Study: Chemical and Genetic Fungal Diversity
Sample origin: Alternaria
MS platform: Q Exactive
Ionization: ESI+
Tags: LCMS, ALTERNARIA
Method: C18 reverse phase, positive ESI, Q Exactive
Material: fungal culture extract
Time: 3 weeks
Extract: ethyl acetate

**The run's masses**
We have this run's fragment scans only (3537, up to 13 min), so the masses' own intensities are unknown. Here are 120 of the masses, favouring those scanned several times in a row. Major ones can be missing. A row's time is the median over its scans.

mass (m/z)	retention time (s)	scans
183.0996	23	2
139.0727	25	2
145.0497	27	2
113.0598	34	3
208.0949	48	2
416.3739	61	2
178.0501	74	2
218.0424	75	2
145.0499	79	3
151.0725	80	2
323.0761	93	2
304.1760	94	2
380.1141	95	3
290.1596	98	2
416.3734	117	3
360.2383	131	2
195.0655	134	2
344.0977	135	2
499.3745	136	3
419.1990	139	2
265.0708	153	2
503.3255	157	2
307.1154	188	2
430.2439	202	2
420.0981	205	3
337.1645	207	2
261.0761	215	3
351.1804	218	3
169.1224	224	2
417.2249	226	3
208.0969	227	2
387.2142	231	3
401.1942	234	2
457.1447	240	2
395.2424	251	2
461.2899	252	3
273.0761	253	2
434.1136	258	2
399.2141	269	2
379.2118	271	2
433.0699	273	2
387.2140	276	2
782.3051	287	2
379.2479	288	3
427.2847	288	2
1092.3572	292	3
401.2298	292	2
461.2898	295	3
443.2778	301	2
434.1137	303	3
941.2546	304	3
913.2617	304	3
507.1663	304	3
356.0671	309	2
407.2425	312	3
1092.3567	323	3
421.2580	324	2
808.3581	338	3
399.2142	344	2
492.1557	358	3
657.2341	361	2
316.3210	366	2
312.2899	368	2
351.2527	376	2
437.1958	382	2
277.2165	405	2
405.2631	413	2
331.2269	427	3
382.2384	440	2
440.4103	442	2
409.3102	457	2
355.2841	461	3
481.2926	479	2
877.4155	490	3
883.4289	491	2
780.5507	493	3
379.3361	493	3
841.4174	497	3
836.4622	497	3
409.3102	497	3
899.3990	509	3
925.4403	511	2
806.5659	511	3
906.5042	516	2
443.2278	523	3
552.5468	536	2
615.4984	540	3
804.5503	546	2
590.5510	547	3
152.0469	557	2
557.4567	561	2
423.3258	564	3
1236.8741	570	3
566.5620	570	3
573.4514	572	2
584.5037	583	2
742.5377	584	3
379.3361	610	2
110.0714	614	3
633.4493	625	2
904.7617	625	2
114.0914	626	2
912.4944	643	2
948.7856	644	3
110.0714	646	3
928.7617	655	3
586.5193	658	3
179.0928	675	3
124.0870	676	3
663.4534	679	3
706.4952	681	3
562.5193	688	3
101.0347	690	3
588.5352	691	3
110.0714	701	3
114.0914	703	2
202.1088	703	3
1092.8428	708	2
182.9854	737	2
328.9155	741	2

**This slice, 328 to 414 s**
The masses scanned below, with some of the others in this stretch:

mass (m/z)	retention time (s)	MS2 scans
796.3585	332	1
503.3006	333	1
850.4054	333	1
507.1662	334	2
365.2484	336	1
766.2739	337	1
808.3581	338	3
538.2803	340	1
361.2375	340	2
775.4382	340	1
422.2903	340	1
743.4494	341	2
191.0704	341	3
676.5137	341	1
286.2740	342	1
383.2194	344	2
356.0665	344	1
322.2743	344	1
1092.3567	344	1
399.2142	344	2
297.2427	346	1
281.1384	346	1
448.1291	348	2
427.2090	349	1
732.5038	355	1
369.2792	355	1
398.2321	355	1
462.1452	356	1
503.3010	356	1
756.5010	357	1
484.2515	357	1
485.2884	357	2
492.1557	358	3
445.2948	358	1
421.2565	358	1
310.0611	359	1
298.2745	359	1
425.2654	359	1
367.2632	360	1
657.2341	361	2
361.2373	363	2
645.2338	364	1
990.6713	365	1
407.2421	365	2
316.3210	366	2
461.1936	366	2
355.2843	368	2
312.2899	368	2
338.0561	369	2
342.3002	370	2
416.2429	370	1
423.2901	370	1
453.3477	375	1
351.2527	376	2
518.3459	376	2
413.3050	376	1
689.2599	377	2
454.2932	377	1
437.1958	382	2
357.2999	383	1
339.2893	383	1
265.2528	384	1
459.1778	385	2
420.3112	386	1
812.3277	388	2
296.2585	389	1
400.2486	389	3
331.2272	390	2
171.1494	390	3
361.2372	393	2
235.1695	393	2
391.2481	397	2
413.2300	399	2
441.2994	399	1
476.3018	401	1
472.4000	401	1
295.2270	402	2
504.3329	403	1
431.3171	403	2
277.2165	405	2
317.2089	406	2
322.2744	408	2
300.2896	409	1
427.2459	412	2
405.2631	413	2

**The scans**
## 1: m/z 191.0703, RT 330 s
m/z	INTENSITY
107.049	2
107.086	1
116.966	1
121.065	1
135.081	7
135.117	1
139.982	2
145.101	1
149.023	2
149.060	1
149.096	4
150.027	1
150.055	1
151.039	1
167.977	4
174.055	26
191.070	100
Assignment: Reads as calcium adduct ion (CaC5H15N2O3+).

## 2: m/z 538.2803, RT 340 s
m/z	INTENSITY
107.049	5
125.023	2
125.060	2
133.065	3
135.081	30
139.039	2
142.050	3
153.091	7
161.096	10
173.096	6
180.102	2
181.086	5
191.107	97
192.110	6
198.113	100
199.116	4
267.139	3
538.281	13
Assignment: Formula candidates: C31H40NO7+ 0.85. Under C31H40NO7+: assigned product ions: 198.113 C10H16NO3+, 191.107 C12H15O2+, 135.081 C9H11O+.

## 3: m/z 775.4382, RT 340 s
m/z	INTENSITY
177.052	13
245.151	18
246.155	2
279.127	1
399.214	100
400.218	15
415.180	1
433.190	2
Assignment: Likely formula C22H32O5 ([2M+Na]+, ion C44H64NaO10+). Another ion of the same compound would help confirm this.

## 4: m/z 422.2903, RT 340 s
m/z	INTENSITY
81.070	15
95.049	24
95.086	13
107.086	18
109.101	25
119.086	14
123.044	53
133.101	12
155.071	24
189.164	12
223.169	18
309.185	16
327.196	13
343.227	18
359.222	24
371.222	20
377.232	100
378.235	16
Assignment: Fragments: 377.232 C22H33O5+, 123.044 C7H7O2+, 109.101 C8H13+. Likely formula C24H36O5 ([M+NH4]+, ion C24H40NO5+).

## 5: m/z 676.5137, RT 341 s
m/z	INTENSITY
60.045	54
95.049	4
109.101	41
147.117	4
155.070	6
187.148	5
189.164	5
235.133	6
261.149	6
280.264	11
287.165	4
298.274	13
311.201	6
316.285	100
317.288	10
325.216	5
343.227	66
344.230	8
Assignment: Formula candidates: C40H70NO7+ 0.43. Fragments with one fitting formula: 155.070 C8H11O3+, 109.101 C8H13+, 60.045 C2H6NO+.

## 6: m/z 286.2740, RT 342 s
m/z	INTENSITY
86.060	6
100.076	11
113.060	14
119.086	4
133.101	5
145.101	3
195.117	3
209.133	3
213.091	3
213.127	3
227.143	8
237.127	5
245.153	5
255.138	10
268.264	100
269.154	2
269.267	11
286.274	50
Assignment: Assigned ions: 268.264 C17H34NO+, 133.101 C10H13+, 113.060 C6H9O2+, 100.076 C5H10NO+, 86.060 C4H8NO+. Likely formula C17H35NO2 ([M+H]+, ion C17H36NO2+).

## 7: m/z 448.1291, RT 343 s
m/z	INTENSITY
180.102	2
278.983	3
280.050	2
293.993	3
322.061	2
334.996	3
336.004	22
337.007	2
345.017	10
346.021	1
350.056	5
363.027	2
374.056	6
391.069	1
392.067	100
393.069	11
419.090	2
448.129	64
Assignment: Reads as metal adduct ion.

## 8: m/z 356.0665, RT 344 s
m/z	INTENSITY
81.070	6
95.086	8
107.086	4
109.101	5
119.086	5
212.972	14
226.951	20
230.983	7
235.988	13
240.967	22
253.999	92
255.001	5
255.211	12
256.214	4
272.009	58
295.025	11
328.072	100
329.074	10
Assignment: Precursor loses CO to 328.072. Fragments with one fitting formula: 119.086 C9H11+, 95.086 C7H11+, 81.070 C6H9+.

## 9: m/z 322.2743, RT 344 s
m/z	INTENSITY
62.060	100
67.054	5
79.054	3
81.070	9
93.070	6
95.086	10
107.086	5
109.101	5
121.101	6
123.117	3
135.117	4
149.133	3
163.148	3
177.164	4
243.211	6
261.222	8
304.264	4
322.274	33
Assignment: Fragment formulas: 95.086 C7H11+, 81.070 C6H9+, 62.060 C2H8NO+. A weak lead: NAE 18:3, C20H35NO2, [M+H]+.

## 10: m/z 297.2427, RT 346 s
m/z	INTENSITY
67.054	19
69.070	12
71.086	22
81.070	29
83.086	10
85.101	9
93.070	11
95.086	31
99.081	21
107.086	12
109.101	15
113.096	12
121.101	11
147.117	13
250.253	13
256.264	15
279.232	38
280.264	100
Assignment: Composition C18H33O3+; not identified further.

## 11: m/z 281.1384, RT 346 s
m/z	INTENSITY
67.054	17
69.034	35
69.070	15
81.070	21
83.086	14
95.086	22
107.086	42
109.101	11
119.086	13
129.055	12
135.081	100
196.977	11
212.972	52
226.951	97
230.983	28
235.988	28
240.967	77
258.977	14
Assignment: Assigned ions: 135.081 C9H11O+, 107.086 C8H11+, 69.034 C4H5O+. Ion formula probably C15H21O5+.

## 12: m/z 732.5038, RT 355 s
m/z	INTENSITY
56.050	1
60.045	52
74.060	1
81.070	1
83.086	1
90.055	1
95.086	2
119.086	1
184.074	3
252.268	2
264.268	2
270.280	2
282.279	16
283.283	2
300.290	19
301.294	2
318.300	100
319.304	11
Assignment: Formula candidates: C42H70NO9+ 0.68. If right, neutral C42H69NO9, [M+H]+. Under C42H70NO9+: fragments: 318.300 C18H40NO3+, 300.290 C18H38NO2+, 282.279 C18H36NO+, 60.045 C2H6NO+.

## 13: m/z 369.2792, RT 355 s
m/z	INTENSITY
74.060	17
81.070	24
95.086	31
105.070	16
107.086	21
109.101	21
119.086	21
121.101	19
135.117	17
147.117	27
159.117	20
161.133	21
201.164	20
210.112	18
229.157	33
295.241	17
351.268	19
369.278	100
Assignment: Fragment formulas: 161.133 C12H17+, 147.117 C11H15+, 109.101 C8H13+, 107.086 C8H11+, 95.086 C7H11+, 81.070 C6H9+. Composition C25H37O2+; not identified further.

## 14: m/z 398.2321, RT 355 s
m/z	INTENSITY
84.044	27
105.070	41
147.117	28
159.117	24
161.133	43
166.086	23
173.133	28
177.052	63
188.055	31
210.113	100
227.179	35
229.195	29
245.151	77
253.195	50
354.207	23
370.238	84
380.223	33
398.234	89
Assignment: Fragments: 370.238 C23H32NO3+, 253.195 C19H25+, 227.179 C17H23+, 210.113 C11H16NO3+, 161.133 C12H17+, 105.070 C8H9+. Likely formula C24H31NO4 ([M+H]+, ion C24H32NO4+).
Ranked candidates for C24H31NO4 [M+H]+: CC=CC=CC1C=CC2CC(C)C=CC2C1(C)C(O)=C1C(=O)NC(C(C)O)C1=O (in silico), p=0.06 | Altercrasin E, CC=CC1C=C2C=CC3CC(C)CCC3C2(C)C(=O)C12C(=O)NC(C(C)O)C2=O, p=0.06 | other, p=0.88

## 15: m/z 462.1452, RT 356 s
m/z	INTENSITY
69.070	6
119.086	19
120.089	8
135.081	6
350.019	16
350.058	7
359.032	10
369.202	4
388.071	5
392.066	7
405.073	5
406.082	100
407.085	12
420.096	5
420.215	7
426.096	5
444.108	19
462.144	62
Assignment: Precursor loses C4H8 to 406.082. Fragments with one fitting formula: 135.081 C9H11O+, 119.086 C9H11+, 69.070 C5H9+.

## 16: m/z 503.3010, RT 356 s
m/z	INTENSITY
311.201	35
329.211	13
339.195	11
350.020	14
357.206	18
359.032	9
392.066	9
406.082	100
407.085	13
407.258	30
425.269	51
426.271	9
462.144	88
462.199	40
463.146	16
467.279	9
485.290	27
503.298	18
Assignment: Assigned product ions: 425.269 C27H37O4+, 407.258 C27H35O3+, 311.201 C21H27O2+. Likely formula C29H42O7 ([M+H]+, ion C29H43O7+). Much of the strong signal is not assigned to this ion.

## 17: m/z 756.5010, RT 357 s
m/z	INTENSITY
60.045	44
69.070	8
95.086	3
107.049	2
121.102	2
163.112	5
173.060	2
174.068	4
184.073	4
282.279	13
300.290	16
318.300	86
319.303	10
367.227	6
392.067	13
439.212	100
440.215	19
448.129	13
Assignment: Fragments with one fitting formula: 69.070 C5H9+, 60.045 C2H6NO+.

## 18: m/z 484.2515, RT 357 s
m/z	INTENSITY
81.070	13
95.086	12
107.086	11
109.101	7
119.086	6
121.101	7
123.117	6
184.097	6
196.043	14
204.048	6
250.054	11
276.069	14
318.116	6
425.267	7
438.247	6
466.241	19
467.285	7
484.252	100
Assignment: Peaks explained: 466.241 C28H36NO3S+, 276.069 C14H14NO3S+, 250.054 C12H12NO3S+, 196.043 C9H10NO2S+, 95.086 C7H11+, 81.070 C6H9+. Ion formula probably C28H38NO4S+.

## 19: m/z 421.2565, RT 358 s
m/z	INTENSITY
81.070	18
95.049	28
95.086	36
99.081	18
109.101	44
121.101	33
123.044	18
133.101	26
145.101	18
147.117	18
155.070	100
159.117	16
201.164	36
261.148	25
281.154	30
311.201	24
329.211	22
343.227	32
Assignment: Ion formula probably C22H38NaO6+. Another ion of the same compound would help confirm this.

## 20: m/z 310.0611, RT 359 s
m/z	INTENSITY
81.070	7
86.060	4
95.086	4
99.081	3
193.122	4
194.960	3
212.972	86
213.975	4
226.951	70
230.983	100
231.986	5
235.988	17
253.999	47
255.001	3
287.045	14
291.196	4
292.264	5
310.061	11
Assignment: Reads as inorganic or metal-containing ion.

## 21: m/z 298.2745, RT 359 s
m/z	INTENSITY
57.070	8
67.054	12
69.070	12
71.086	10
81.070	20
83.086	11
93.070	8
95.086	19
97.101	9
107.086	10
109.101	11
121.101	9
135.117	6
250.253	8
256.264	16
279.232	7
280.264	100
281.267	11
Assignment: Fragments: 280.264 C18H34NO+, 81.070 C6H9+. Likely formula C18H35NO2 ([M+H]+, ion C18H36NO2+).

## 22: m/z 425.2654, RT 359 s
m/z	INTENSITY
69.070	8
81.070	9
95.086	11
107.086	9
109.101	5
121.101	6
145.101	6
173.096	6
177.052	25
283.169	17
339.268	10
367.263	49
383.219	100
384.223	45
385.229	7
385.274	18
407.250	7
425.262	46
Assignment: Likely formula C25H38O4 ([M+Na]+, ion C25H38NaO4+). A better scan would help confirm this.
Ranked candidates for C25H38O4 [M+Na]+: Oxprenoate, CCCC1CC2=CC(=O)CCC2(C)C2CCC3(C)C(CCC3(O)CCC(=O)O)C12, p=0.16 | CC(C)=CC1CC(C)C2(CCC3(C)CC4C5C(=CCC32)COC5(O)CC4(C)O)O1, p=0.09 | Drophiobolin A, CC1=CC(=O)C2C(C=O)=CCC3C(C)(CCC3(O)C(C)CCCC(C)(C)O)CC12, p=0.06 | CC(C)=CC1CC(C)C2(CCC3(C)CC4C5C(=CCC32)C(O)OC5CC4(C)O)O1, p=0.05 | other, p=0.64

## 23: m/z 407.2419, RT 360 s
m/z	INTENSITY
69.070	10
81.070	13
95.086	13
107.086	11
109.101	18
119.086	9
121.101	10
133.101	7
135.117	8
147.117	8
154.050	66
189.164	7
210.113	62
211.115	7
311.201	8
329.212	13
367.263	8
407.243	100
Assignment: Ion formula probably C23H35O6+. A better scan would help confirm this.

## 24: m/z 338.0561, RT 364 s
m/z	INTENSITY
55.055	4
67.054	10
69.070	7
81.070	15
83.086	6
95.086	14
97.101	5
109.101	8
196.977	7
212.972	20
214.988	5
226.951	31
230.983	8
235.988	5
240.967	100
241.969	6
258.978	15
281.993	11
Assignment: Reads as inorganic or metal-containing ion. A better scan would help confirm this.

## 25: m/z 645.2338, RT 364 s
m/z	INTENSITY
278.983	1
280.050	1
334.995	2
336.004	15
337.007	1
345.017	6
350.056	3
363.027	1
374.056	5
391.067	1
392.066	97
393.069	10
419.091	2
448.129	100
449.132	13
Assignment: Ion formula probably C33H39O13+. What was isolated is the M+2 isotope of that ion.

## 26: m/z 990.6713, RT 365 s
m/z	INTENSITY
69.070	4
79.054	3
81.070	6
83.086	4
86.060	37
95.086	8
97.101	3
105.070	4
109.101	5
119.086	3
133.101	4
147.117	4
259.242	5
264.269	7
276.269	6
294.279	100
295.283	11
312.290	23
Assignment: Fragments with one fitting formula: 109.101 C8H13+, 95.086 C7H11+, 86.060 C4H8NO+, 81.070 C6H9+.

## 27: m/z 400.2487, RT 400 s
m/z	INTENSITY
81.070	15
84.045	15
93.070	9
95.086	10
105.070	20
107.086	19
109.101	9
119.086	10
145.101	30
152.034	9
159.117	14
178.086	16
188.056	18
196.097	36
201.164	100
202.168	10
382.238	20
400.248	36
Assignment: Fragments: 201.164 C15H21+, 196.097 C10H14NO3+. Formula C24H33NO4, ion [M+H]+. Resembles Altersetin (CC=CC=CC1C=CC2CC(C)CCC2C1(C)C(O)=C1C(=O)C(C(C)O)N=C1O) but not peak for peak; possibly an isomer. The spectrum does not separate it from CC=CC=CC1C=CC2CC(C)CCC2C1(C)C(=O)c1c(O)[nH]c(C(C)O)c1O.

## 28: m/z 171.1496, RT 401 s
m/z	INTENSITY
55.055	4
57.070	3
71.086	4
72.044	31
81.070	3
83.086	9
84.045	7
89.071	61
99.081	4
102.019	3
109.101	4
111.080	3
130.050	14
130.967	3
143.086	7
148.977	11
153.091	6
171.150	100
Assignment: Fragment formulas: 89.071 C3H9N2O+, 84.045 C4H6NO+, 83.086 C6H11+, 72.044 C3H6NO+. Likely formula C9H18N2O ([M+H]+, ion C9H19N2O+).
Ranked candidates for C9H18N2O [M+H]+: 3-Cyclohexyl-1,1-dimethylurea, CN(C)C(=O)NC1CCCCC1, p=0.14 | other, p=0.86

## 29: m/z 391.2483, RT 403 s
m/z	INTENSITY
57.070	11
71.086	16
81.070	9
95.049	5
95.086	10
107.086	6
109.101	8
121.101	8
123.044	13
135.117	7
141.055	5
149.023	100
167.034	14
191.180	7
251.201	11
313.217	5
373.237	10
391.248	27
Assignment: Fragments: 251.201 C16H27O2+, 167.034 C8H7O4+, 149.023 C8H5O3+, 123.044 C7H7O2+, 71.086 C5H11+, 57.070 C4H9+. Composition C23H35O5+; not identified further.

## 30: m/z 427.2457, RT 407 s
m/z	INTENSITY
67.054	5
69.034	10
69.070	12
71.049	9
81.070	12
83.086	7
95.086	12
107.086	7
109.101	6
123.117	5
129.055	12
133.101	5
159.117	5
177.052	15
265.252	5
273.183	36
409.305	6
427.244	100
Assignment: Assigned ions: 273.183 C16H26NaO2+, 177.052 C8H10NaO3+, 129.055 C6H9O3+, 95.086 C7H11+, 81.070 C6H9+, 69.070 C5H9+. Likely formula C24H36O5 ([M+Na]+, ion C24H36NaO5+).

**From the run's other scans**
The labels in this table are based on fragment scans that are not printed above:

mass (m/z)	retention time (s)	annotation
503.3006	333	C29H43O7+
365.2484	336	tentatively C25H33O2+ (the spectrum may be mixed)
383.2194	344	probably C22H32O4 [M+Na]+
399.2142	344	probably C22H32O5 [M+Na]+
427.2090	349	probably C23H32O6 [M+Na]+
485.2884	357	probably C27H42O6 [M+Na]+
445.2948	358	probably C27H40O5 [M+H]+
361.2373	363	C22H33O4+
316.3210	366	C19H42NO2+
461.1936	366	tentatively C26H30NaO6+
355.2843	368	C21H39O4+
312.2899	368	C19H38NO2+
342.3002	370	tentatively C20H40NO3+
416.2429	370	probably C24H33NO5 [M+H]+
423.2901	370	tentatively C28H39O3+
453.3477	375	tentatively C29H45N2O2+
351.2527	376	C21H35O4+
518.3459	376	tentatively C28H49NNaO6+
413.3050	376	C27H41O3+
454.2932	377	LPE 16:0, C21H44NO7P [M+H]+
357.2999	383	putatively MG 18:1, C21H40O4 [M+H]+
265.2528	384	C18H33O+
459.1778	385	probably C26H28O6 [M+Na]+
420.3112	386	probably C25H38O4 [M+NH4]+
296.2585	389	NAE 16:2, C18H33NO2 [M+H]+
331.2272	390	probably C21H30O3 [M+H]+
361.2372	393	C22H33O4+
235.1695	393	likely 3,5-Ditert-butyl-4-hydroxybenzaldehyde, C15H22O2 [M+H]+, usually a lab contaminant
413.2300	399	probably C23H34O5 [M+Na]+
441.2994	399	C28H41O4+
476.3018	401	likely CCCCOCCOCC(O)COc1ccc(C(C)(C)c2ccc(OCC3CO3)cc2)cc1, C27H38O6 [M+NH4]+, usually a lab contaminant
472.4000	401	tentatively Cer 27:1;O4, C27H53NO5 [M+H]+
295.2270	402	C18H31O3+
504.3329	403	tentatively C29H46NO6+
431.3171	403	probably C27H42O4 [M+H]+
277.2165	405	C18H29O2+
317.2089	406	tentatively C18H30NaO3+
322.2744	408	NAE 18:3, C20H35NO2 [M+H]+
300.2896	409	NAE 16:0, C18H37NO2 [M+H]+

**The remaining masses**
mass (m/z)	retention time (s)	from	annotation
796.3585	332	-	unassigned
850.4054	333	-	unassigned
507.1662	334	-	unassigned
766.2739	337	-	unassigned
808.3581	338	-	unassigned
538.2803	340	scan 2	unassigned
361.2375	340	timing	probably [M+H]+ of the molecule that gives 383.2194 (C22H32O4)
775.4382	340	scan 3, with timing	probably [2M+Na]+ of the molecule that gives 399.2142 (C22H32O5)
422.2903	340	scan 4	probably C24H36O5 [M+NH4]+
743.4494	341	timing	probably [2M+Na]+ of the molecule that gives 383.2194 (C22H32O4)
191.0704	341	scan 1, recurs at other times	probably a calcium adduct ion (perhaps background, or a peak's tail)
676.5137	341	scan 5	unassigned
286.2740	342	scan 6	probably C17H35NO2 [M+H]+
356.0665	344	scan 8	unassigned
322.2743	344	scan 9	tentatively NAE 18:3, C20H35NO2 [M+H]+
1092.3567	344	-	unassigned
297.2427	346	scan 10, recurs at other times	C18H33O3+ (perhaps background, or a peak's tail)
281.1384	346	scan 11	tentatively C15H21O5+
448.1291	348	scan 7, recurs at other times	probably a metal adduct ion (perhaps background, or a peak's tail)
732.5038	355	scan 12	unassigned
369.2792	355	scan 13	C25H37O2+
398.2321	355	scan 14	probably C24H31NO4 [M+H]+
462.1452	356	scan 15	unassigned
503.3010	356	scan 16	probably C29H42O7 [M+H]+ (the spectrum may be mixed)
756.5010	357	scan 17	unassigned
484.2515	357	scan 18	tentatively C28H38NO4S+
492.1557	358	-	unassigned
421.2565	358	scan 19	tentatively C22H38NaO6+
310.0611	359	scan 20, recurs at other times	probably an inorganic or metal-containing ion (perhaps background, or a peak's tail)
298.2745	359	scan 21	probably C18H35NO2 [M+H]+
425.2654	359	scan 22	probably C25H38O4 [M+Na]+
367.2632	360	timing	probably [M+H-2H2O]+ of the molecule that gives 425.2654 (C25H38O4)
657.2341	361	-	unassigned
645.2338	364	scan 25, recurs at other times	perhaps an isotope peak of C33H39O13+ (perhaps background, or a peak's tail)
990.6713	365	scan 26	unassigned
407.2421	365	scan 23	tentatively C23H35O6+
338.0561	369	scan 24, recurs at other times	probably an inorganic or metal-containing ion (perhaps background, or a peak's tail)
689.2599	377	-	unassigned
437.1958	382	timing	probably [M+H]+ of the molecule that gives 459.1778 (C26H28O6)
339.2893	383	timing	probably [M+H-H2O]+ of the molecule that gives 357.2999 (putatively MG 18:1)
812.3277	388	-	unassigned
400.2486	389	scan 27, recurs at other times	tentatively Altersetin or an isomer, C24H33NO4 [M+H]+ (perhaps background, or a peak's tail)
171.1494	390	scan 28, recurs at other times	probably C9H18N2O [M+H]+ (perhaps background, or a peak's tail)
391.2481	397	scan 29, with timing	probably [M+H]+ of the molecule that gives 413.2300 (C23H34O5)
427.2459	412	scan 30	probably C24H36O5 [M+Na]+
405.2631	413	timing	probably [M+H]+ of the molecule that gives 427.2459 (C24H36O5)

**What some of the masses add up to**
- At 344 s, 3 masses probably come from one molecule, C22H32O4: 383.2194 [M+Na]+, 361.2375 [M+H]+ and 743.4494 [2M+Na]+.
- At 344 s, 2 masses probably come from one molecule, C22H32O5: 399.2142 [M+Na]+ and 775.4382 [2M+Na]+.
- At 359 s, 2 masses probably come from one molecule, C25H38O4: 425.2654 [M+Na]+ and 367.2632 [M+H-2H2O]+.
- At 383 s, 2 masses probably come from one molecule, putatively MG 18:1 (C21H40O4): 357.2999 [M+H]+ and 339.2893 [M+H-H2O]+.
- At 385 s, 2 masses probably come from one molecule, C26H28O6: 459.1778 [M+Na]+ and 437.1958 [M+H]+.
- At 399 s, 2 masses probably come from one molecule, C23H34O5: 413.2300 [M+Na]+ and 391.2481 [M+H]+.
- At 412 s, 2 masses probably come from one molecule, C24H36O5: 427.2459 [M+Na]+ and 405.2631 [M+H]+.